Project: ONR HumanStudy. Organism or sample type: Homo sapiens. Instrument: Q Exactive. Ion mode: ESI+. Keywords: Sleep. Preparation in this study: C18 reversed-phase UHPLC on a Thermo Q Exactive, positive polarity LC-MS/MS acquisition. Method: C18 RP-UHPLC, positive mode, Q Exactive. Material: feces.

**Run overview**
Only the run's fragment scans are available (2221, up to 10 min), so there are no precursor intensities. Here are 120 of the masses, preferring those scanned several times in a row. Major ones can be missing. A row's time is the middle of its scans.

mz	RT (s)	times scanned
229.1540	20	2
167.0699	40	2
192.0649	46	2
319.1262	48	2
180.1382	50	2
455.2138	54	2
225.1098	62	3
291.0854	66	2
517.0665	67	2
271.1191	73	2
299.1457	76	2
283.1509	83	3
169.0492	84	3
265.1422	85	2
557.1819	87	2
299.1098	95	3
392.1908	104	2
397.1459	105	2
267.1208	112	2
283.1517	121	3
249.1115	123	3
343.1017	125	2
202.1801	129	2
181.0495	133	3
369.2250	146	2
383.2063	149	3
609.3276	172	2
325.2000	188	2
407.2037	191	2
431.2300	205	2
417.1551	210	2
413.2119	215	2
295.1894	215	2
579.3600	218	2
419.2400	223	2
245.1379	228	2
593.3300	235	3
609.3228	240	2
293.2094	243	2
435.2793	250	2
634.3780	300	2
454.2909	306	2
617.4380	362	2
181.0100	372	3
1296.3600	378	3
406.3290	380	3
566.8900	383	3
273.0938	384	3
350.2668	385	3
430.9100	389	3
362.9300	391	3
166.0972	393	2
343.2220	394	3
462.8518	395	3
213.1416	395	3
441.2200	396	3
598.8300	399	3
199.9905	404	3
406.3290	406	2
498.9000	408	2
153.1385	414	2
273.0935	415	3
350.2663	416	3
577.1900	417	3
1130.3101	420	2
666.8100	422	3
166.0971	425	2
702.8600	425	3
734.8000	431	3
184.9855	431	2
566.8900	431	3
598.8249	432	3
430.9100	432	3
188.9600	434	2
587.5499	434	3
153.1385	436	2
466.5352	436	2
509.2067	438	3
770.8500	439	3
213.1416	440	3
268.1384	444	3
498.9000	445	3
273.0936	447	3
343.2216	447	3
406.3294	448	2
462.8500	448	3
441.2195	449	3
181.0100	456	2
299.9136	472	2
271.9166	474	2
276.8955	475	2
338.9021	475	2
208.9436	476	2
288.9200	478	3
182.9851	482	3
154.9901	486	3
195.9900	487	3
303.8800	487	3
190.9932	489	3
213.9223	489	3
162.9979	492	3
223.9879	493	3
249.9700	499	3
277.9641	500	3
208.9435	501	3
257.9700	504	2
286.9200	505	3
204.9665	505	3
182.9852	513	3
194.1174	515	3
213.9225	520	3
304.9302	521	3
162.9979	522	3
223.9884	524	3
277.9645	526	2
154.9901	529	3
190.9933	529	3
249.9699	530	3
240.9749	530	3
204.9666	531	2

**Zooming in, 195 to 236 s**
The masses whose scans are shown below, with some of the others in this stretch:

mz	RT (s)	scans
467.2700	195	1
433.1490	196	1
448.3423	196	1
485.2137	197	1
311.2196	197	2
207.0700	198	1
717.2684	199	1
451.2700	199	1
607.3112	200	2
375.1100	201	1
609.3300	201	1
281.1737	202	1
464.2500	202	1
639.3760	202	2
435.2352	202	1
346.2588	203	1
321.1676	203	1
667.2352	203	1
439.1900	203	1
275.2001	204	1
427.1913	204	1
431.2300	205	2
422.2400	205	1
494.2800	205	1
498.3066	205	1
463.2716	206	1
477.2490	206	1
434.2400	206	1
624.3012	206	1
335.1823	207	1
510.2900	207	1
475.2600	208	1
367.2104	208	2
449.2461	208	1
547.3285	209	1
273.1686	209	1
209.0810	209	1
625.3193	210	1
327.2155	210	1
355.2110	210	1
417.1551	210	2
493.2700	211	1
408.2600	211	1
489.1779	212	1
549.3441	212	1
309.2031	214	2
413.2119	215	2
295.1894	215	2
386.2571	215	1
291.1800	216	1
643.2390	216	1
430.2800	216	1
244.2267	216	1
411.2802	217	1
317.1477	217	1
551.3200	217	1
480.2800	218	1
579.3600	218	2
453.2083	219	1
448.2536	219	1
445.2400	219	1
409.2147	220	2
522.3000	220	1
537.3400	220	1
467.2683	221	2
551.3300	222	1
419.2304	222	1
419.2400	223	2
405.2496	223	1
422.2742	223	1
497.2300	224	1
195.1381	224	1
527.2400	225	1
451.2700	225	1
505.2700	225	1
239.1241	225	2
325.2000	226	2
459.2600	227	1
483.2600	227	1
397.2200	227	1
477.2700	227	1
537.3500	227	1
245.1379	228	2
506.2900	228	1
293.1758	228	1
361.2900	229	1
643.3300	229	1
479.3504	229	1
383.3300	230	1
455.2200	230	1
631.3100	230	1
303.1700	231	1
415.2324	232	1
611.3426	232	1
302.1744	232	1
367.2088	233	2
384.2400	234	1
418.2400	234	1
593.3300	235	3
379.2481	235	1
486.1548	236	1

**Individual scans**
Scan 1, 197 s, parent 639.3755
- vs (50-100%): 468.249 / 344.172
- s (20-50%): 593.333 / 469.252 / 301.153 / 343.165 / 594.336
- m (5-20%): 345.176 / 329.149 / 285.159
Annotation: C35H51N4O7+; most likely C35H50N4O7 as [M+H]+. No structure assigned. Confidence 0.92. Class: Tetrapyrroles and derivatives.
Peaks: 285.159 C17H21N2O2+ | 301.153 C17H21N2O3+ | 329.149 C18H21N2O4+ | 343.165 C19H23N2O4+ | 468.249 C26H34N3O5+ | 593.333 C33H45N4O6+ (loss of C2H6O)

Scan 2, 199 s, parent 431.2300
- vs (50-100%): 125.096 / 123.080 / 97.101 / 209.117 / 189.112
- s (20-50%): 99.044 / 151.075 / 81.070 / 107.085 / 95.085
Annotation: Ion formula probably C21H35O9+.
Peaks: 81.070 C6H9+ | 95.085 C7H11+ | 97.101 C7H13+ | 99.044 C5H7O2+ | 107.085 C8H11+ | 151.075 C9H11O2+ | 189.112 C9H17O4+ | 209.117 C12H17O3+

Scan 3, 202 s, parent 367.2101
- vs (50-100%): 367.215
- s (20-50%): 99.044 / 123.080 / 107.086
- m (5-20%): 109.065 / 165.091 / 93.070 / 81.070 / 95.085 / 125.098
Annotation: By mass alone: 107.086 C8H11+, 95.085 C7H11+, 93.070 C7H9+, 81.070 C6H9+. No confident formula. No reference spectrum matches. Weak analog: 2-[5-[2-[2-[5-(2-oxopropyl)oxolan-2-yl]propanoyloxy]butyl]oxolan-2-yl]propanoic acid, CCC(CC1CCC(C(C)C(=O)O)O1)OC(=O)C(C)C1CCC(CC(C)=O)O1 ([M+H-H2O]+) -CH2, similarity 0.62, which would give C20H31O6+.

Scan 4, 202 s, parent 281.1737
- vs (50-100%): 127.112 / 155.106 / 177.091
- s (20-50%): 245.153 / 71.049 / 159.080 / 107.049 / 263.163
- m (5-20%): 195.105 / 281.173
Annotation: Composition C16H25O4+; not identified further. Confidence 0.99.
Peaks: 71.049 C4H7O+ | 107.049 C7H7O+ | 127.112 C8H15O+ | 155.106 C9H15O2+ | 177.091 C11H13O2+ | 245.153 C16H21O2+ (loss of 2 H2O) | 263.163 C16H23O3+ (loss of H2O) | 281.173 C16H25O4+ (precursor)

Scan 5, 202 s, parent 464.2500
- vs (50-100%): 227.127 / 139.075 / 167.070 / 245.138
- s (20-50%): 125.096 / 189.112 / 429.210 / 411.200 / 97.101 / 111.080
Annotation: Composition C21H38NO10+; not identified further. Confidence 0.99.
Peaks: 97.101 C7H13+ | 111.080 C7H11O+ | 139.075 C8H11O2+ | 167.070 C9H11O3+ | 189.112 C9H17O4+ | 227.127 C12H19O4+ | 245.138 C12H21O5+ | 411.200 C21H31O8+ (loss of 2 H2O + NH3) | 429.210 C21H33O9+ (loss of H2O + NH3)

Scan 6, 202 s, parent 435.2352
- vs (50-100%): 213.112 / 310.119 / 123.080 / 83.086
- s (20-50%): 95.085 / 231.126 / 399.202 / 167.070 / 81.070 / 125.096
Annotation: By mass alone: 95.085 C7H11+, 83.086 C6H11+, 81.070 C6H9+. No confident formula. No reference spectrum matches.

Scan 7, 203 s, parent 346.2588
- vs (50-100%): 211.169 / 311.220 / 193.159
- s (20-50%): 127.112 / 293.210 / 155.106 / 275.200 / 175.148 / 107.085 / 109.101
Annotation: C18H36NO5+; most likely C18H32O5 as [M+NH4]+. No structure assigned. Confidence 0.92.
Peaks: 107.085 C8H11+ | 109.101 C8H13+ | 127.112 C8H15O+ | 155.106 C9H15O2+ | 175.148 C13H19+ | 211.169 C13H23O2+ | 275.200 C18H27O2+ | 293.210 C18H29O3+ (loss of 2 H2O + NH3) | 311.220 C18H31O4+ (loss of H2O + NH3)

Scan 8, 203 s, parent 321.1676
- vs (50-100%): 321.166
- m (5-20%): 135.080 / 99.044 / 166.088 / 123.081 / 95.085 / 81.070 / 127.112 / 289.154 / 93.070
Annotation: Ion formula probably C16H26NaO5+. A better scan would help confirm this.

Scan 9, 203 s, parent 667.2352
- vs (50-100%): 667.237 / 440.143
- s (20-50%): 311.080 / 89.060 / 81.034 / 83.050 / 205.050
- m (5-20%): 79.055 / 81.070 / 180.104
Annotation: By mass alone: 89.060 C4H9O2+, 83.050 C5H7O+, 81.070 C6H9+, 81.034 C5H5O+, 79.055 C6H7+. No confident formula. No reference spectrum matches.

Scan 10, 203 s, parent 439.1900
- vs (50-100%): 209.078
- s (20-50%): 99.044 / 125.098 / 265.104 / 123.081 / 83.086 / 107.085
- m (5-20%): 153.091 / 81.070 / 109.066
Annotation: By mass alone: 109.066 C7H9O+, 107.085 C8H11+, 83.086 C6H11+, 81.070 C6H9+. No confident formula. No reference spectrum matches.

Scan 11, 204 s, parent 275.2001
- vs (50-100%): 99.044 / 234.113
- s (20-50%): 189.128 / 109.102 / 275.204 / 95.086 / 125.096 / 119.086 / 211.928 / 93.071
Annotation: Composition C18H27O2+; not identified further. Confidence 1.00.
Peaks: 93.071 C7H9+ | 95.086 C7H11+ | 99.044 C5H7O2+ | 109.102 C8H13+ | 119.086 C9H11+ | 189.128 C13H17O+ (loss of C5H10O) | 275.204 C18H27O2+ (precursor)

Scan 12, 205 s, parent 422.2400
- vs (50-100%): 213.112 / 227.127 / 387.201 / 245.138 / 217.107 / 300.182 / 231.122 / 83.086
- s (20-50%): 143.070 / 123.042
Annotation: Composition C19H36NO9+; not identified further. Confidence 1.00. Class: Glycerolipids.
Peaks: 83.086 C6H11+ | 143.070 C7H11O3+ | 213.112 C11H17O4+ | 217.107 C10H17O5+ | 227.127 C12H19O4+ | 231.122 C11H19O5+ | 245.138 C12H21O5+ | 300.182 C15H26NO5+ | 387.201 C19H31O8+ (loss of H2O + NH3)

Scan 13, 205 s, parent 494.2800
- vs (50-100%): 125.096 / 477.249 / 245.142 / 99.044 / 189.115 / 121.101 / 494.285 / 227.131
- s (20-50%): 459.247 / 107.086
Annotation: By mass alone: 121.101 C9H13+, 107.086 C8H11+. No confident formula. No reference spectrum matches.

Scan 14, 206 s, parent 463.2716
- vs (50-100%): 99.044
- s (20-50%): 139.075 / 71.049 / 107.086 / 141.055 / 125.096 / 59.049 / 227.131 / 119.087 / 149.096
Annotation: Composition C26H39O7+; not identified further. Confidence 0.94.
Peaks: 59.049 C3H7O+ | 71.049 C4H7O+ | 99.044 C5H7O2+ | 107.086 C8H11+ | 139.075 C8H11O2+ | 141.055 C7H9O3+ | 149.096 C10H13O+

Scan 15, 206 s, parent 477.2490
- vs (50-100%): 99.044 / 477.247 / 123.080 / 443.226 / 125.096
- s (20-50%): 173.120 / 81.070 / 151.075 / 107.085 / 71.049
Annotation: By mass alone: 107.085 C8H11+, 81.070 C6H9+. No confident formula. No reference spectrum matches.

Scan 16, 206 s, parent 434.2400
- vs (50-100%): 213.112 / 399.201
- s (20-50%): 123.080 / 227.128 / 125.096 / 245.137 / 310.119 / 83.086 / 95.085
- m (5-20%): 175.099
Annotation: C20H36NO9+; most likely C20H32O9 as [M+NH4]+. No structure assigned. Confidence 0.95.
Peaks: 83.086 C6H11+ | 95.085 C7H11+ | 175.099 C11H13NO+• | 213.112 C11H17O4+ | 227.128 C12H19O4+ | 245.137 C12H21O5+ | 399.201 C20H31O8+ (loss of H2O + NH3)

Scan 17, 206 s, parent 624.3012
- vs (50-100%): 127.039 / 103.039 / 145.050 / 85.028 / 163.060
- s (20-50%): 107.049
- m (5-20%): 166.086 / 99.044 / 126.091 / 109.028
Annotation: C31H46NO12+; most likely C31H42O12 as [M+NH4]+. No structure assigned. Confidence 0.96. Class: Saccharolipids.
Possible structures for C31H42O12 [M+NH4]+ (probability): CC(O)(CC(=O)O)CC(=O)OCC1OC(OC(CCCCc2ccc(O)cc2)CCc2ccc(O)cc2)C(O)C(O)C1O (in silico): 0.15 | not listed: 0.85
Peaks: 85.028 C4H5O2+ | 99.044 C5H7O2+ | 103.039 C4H7O3+ | 107.049 C7H7O+ | 109.028 C6H5O2+ | 127.039 C6H7O3+ | 145.050 C6H9O4+ | 163.060 C6H11O5+ | 166.086 C9H12NO2+

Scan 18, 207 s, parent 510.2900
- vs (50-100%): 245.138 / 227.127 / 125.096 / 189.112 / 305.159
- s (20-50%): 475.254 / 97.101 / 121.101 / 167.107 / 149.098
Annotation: C23H44NO11+; most likely C23H40O11 as [M+NH4]+. No structure assigned. Confidence 0.97.
Peaks: 97.101 C7H13+ | 121.101 C9H13+ | 167.107 C10H15O2+ | 189.112 C9H17O4+ | 227.127 C12H19O4+ | 245.138 C12H21O5+ | 305.159 C14H25O7+ | 475.254 C23H39O10+ (loss of H2O + NH3)

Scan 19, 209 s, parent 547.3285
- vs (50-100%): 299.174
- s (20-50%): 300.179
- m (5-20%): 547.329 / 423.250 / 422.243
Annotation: C32H43N4O4+; most likely C32H42N4O4 as [M+H]+. No structure assigned. Confidence 0.80.
Peaks: 299.174 C18H23N2O2+ | 422.243 C25H32N3O3+ | 423.250 C27H35O4+ | 547.329 C32H43N4O4+ (precursor)

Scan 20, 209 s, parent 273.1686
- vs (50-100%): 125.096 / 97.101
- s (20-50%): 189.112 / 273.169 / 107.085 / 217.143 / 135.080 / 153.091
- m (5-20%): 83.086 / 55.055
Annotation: C14H25O5+; most likely C14H24O5 as [M+H]+. No structure assigned. Confidence 0.84.
Peaks: 55.055 C4H7+ | 83.086 C6H11+ | 97.101 C7H13+ | 107.085 C8H11+ | 135.080 C9H11O+ | 153.091 C9H13O2+ | 189.112 C9H17O4+ (loss of C5H8O) | 217.143 C11H21O4+ (loss of C3H4O) | 273.169 C14H25O5+ (precursor)

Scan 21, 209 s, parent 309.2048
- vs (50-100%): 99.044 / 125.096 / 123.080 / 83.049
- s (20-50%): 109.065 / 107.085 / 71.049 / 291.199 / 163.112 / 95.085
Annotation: Composition C18H29O4+; not identified further. Confidence 1.00.
Peaks: 71.049 C4H7O+ | 83.049 C5H7O+ | 95.085 C7H11+ | 99.044 C5H7O2+ | 107.085 C8H11+ | 109.065 C7H9O+ | 163.112 C11H15O+

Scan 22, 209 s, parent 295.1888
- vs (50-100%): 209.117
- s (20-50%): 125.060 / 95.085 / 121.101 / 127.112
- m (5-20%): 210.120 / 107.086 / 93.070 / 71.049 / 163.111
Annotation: Composition C17H27O4+; not identified further. Confidence 1.00.
Peaks: 71.049 C4H7O+ | 93.070 C7H9+ | 95.085 C7H11+ | 107.086 C8H11+ | 121.101 C9H13+ | 125.060 C7H9O2+ | 127.112 C8H15O+ | 163.111 C11H15O+ | 209.117 C12H17O3+ (loss of C5H10O)

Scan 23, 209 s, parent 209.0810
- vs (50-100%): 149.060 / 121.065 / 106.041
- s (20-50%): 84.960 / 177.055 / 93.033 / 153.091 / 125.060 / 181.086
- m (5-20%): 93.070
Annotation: Composition C11H13O4+; not identified further. Confidence 1.00.
Peaks: 93.033 C6H5O+ | 93.070 C7H9+ | 106.041 C7H6O+• | 121.065 C8H9O+ (loss of C3H4O3) | 125.060 C7H9O2+ (loss of C4H4O2) | 149.060 C9H9O2+ (loss of C2H4O2) | 153.091 C9H13O2+ (loss of C2O2) | 177.055 C10H9O3+ (loss of CH4O) | 181.086 C10H13O3+ (loss of CO)

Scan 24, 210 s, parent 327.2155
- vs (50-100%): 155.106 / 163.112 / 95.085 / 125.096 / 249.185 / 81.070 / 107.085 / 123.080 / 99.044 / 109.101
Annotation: C18H31O5+; most likely C18H30O5 as [M+H]+. No structure assigned. Confidence 0.93.
Peaks: 81.070 C6H9+ | 95.085 C7H11+ | 99.044 C5H7O2+ | 107.085 C8H11+ | 109.101 C8H13+ | 155.106 C9H15O2+ | 163.112 C11H15O+ | 249.185 C16H25O2+ (loss of C2H6O3)

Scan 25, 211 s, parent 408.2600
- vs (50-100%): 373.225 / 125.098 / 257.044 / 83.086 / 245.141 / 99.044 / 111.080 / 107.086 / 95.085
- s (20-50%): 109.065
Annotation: Precursor loses H2O + NH3 to 373.225. By mass alone: 107.086 C8H11+, 95.085 C7H11+, 83.086 C6H11+. No confident formula. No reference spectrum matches.

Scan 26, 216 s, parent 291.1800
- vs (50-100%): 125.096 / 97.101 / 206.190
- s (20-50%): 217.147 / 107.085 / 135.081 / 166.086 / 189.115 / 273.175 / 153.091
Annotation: C14H27O6+; most likely C14H26O6 as [M+H]+. No structure assigned. Confidence 0.96.
Possible structures for C14H26O6 [M+H]+ (probability): 9-O-(2,3-dihydroxypropyl) 1-O-ethyl nonanedioate, CCOC(=O)CCCCCCCC(=O)OCC(O)CO (in silico): 0.18 | not listed: 0.82
Peaks: 97.101 C7H13+ | 107.085 C8H11+ | 135.081 C9H11O+ | 153.091 C9H13O2+

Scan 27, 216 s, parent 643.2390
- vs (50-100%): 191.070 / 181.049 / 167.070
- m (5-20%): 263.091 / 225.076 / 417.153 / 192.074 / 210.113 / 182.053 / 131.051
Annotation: C33H38O13, seen as [M+H]+. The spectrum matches HDPP-syringaresinol, COc1cc(C(=O)C(CO)Oc2c(OC)cc(C3OCC4C(c5cc(OC)c(O)c(OC)c5)OCC34)cc2OC)cc(OC)c1O (MSI level 2).
Peaks: 167.070 C9H11O3+ | 181.049 C9H9O4+ | 191.070 C11H11O3+ | 225.076 C11H13O5+ | 263.091 C14H15O5+ | 417.153 C22H25O8+

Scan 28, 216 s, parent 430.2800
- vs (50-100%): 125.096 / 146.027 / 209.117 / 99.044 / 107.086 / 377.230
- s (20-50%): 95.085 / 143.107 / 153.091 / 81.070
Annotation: Composition C22H40NO7+; not identified further. Confidence 0.98.
Peaks: 81.070 C6H9+ | 95.085 C7H11+ | 99.044 C5H7O2+ | 107.086 C8H11+ | 143.107 C8H15O2+ | 153.091 C9H13O2+ | 209.117 C12H17O3+ | 377.230 C22H33O5+ (loss of 2 H2O + NH3)

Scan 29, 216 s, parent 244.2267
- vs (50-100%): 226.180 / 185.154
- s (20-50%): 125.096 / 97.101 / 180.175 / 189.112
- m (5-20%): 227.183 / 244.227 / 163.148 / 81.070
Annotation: C14H30NO2+; most likely C14H29NO2 as [M+H]+. No structure assigned. Confidence 0.75.
Peaks: 81.070 C6H9+ | 97.101 C7H13+ | 163.148 C12H19+ | 180.175 C12H22N+ | 185.154 C11H21O2+ (loss of C3H9N) | 244.227 C14H30NO2+ (precursor)

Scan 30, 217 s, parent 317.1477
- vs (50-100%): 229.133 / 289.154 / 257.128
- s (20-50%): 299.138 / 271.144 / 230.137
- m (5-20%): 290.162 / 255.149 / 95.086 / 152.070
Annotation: Composition C17H21N2O4+; not identified further. Confidence 0.99.
Peaks: 95.086 C7H11+ | 152.070 C8H10NO2+ | 229.133 C14H17N2O+ (loss of C3H4O3) | 255.149 C16H19N2O+ (loss of CH2O3) | 257.128 C15H17N2O2+ (loss of C2H4O2) | 271.144 C16H19N2O2+ (loss of CH2O2) | 289.154 C16H21N2O3+ (loss of CO) | 299.138 C17H19N2O3+ (loss of H2O)

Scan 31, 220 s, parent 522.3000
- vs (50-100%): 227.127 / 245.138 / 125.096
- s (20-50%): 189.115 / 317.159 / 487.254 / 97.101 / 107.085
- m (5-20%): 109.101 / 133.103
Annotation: By mass alone: 109.101 C8H13+, 107.085 C8H11+, 97.101 C7H13+. No confident formula. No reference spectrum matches.

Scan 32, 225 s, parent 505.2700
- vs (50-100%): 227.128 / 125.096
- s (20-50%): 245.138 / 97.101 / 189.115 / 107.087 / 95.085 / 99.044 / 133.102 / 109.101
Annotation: By mass alone: 133.102 C10H13+, 109.101 C8H13+, 107.087 C8H11+, 97.101 C7H13+, 95.085 C7H11+. Ranked ion formulas (unconfirmed): C30H37N2O5+ 0.14. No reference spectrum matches.

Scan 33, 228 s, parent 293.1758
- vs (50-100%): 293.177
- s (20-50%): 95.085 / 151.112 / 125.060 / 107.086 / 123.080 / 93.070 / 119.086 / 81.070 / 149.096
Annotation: Ion formula probably C17H25O4+. Confidence 0.83.
Possible structures for C17H24O4 [M+H]+ (probability): CC(=O)OC1CCC(C)(C)C2CC=C(C=O)C(C=O)C12C: 0.12 | CC1(C)CC(=O)C(CC2C(=O)CC(C)(C)CC2=O)C(=O)C1: 0.03 | not listed: 0.85
Peaks: 81.070 C6H9+ | 93.070 C7H9+ | 95.085 C7H11+ | 107.086 C8H11+ | 119.086 C9H11+ | 125.060 C7H9O2+ | 149.096 C10H13O+ | 151.112 C10H15O+ | 293.177 C17H25O4+ (precursor)

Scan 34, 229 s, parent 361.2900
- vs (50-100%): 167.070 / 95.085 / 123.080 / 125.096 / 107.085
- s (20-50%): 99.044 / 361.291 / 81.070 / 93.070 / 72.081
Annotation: By mass alone: 107.085 C8H11+, 95.085 C7H11+, 93.070 C7H9+, 81.070 C6H9+, 72.081 C4H10N+. No confident formula. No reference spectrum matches.

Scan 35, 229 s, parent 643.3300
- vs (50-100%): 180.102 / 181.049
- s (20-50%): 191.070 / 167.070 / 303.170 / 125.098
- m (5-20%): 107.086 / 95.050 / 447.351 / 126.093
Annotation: By mass alone: 107.086 C8H11+, 95.050 C6H7O+. No confident formula. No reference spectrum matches.

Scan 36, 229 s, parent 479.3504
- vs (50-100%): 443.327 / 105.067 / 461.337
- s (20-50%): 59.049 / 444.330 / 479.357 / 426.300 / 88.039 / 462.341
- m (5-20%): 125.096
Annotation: C27H47N2O5+; most likely C27H46N2O5 as [M+H]+. No structure assigned. Confidence 0.78. Class: Steroids and steroid derivatives.
Peaks: 59.049 C3H7O+ | 88.039 C3H6NO2+ | 105.067 C3H9N2O2+ | 426.300 C27H40NO3+ (loss of 2 H2O + NH3) | 443.327 C27H43N2O3+ (loss of 2 H2O) | 461.337 C27H45N2O4+ (loss of H2O)

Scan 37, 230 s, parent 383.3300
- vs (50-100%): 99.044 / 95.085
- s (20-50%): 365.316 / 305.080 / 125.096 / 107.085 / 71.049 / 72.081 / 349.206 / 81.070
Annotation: C22H43N2O3+; most likely C22H42N2O3 as [M+H]+. No structure assigned. Confidence 0.74.
Peaks: 71.049 C4H7O+ | 72.081 C4H10N+ | 81.070 C6H9+ | 95.085 C7H11+ | 99.044 C5H7O2+ | 107.085 C8H11+ | 365.316 C22H41N2O2+ (loss of H2O)

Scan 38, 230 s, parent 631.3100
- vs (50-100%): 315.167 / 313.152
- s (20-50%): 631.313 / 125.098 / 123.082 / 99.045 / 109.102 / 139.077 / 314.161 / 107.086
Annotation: Composition C32H48NaO11+; not identified further. This ion alone may not settle the call. Confidence 0.95.
Peaks: 99.045 C5H7O2+ | 107.086 C8H11+ | 109.102 C8H13+ | 313.152 C12H25O9+ | 315.167 C12H27O9+ | 631.313 C32H48NaO11+ (precursor)

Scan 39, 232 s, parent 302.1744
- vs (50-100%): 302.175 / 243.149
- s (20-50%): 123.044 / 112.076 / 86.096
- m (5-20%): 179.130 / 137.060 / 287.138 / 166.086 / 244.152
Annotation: C18H24NO3+; most likely C18H23NO3 as [M+H]+. No structure assigned. Confidence 0.84.
Possible structures for C18H23NO3 [M+H]+ (probability): O=C(C=CC=CCCc1ccc(O)c(O)c1)N1CCCCC1 (in silico): 0.17 | not listed: 0.83
Peaks: 86.096 C5H12N+ | 112.076 C6H10NO+ | 123.044 C7H7O2+ | 137.060 C8H9O2+ | 166.086 C9H12NO2+ | 179.130 C11H17NO+• | 302.175 C18H24NO3+ (precursor)

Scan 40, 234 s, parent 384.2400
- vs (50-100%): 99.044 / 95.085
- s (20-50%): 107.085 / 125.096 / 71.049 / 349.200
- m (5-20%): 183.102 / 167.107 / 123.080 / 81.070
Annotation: C20H34NO6+; most likely C20H30O6 as [M+NH4]+. No structure assigned. Confidence 0.94.
Peaks: 71.049 C4H7O+ | 81.070 C6H9+ | 95.085 C7H11+ | 99.044 C5H7O2+ | 107.085 C8H11+ | 167.107 C10H15O2+ | 183.102 C10H15O3+ | 349.200 C20H29O5+ (loss of H2O + NH3)

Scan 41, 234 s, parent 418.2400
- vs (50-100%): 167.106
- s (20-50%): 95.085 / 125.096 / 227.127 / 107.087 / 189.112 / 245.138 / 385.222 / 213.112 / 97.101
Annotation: Ion formula probably C18H37NNaO8+. This ion alone may not settle the call. Confidence 0.68.
Peaks: 95.085 C7H11+ | 97.101 C7H13+ | 107.087 C8H11+ | 167.106 C10H15O2+ | 189.112 C9H17O4+ | 213.112 C11H17O4+ | 227.127 C12H19O4+

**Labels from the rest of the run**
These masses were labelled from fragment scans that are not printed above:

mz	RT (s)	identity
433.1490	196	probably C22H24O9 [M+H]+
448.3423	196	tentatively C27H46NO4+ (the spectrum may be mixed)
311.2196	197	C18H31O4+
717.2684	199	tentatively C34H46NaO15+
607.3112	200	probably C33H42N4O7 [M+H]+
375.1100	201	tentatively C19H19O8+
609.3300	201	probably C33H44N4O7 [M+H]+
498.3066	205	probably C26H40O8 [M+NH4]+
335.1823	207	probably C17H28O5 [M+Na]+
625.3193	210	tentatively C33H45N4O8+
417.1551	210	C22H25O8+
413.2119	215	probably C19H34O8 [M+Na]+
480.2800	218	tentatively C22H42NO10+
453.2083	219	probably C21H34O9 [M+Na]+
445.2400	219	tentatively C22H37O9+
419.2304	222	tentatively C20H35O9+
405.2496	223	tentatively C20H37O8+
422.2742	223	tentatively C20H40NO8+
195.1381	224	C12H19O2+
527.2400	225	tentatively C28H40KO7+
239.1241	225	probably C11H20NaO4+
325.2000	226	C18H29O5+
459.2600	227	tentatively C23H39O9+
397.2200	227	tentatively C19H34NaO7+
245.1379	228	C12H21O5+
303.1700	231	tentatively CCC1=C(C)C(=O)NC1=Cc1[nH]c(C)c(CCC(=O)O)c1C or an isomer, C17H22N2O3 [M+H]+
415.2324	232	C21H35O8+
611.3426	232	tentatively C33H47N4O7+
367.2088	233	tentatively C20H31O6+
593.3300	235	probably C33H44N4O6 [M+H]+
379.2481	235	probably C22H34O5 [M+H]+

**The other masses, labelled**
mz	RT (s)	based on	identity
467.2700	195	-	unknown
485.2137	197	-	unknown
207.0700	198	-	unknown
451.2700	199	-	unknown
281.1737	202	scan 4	C16H25O4+
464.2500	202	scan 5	C21H38NO10+
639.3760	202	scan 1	probably C35H50N4O7 [M+H]+
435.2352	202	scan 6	unknown
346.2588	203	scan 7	probably C18H32O5 [M+NH4]+
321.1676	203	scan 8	tentatively C16H26NaO5+
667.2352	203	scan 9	unknown
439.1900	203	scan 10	unknown
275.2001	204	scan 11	C18H27O2+
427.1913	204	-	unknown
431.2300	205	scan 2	tentatively C21H35O9+
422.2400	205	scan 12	C19H36NO9+
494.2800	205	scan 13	unknown
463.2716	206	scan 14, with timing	probably [M+H-H2O]+ of the molecule that gives 498.3066 (C26H40O8)
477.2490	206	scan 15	unknown
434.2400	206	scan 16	probably C20H32O9 [M+NH4]+
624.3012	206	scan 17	probably C31H42O12 [M+NH4]+
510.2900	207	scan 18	probably C23H40O11 [M+NH4]+
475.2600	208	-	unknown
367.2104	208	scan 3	unknown
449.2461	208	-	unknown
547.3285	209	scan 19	probably C32H42N4O4 [M+H]+
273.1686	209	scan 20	probably C14H24O5 [M+H]+
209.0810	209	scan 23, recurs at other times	C11H13O4+ (perhaps background, or a peak's tail)
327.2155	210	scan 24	probably C18H30O5 [M+H]+
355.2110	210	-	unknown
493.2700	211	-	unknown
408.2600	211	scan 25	unknown
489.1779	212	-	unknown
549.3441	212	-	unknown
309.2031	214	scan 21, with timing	probably [M+H-H2O]+ of the molecule that gives 327.2155 (C18H30O5)
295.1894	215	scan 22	C17H27O4+
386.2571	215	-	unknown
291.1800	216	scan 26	probably C14H26O6 [M+H]+
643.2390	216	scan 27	putatively HDPP-syringaresinol, C33H38O13 [M+H]+
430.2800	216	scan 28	C22H40NO7+
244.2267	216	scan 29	probably C14H29NO2 [M+H]+
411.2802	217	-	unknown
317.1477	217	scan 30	C17H21N2O4+
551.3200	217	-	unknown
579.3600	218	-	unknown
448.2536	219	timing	probably [M+NH4]+ of the molecule that gives 453.2083 (C21H34O9)
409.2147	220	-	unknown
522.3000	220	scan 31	unknown
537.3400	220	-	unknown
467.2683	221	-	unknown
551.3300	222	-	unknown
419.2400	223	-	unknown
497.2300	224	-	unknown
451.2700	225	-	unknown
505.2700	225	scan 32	unknown
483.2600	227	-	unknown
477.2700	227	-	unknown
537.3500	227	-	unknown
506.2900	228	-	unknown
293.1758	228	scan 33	tentatively C17H25O4+
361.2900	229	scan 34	unknown
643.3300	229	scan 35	unknown
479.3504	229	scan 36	probably C27H46N2O5 [M+H]+
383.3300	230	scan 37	probably C22H42N2O3 [M+H]+
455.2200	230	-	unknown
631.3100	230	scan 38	probably C32H48NaO11+
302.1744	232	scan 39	probably C18H23NO3 [M+H]+
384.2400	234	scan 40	probably C20H30O6 [M+NH4]+
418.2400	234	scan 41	tentatively C18H37NNaO8+
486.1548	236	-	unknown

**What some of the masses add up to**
- At 205 s, 2 masses probably come from one molecule, C26H40O8: 498.3066 [M+NH4]+ and 463.2716 [M+H-H2O]+.
- At 210 s, 2 masses probably come from one molecule, C18H30O5: 327.2155 [M+H]+ and 309.2031 [M+H-H2O]+.
- At 219 s, 2 masses probably come from one molecule, C21H34O9: 453.2083 [M+Na]+ and 448.2536 [M+NH4]+.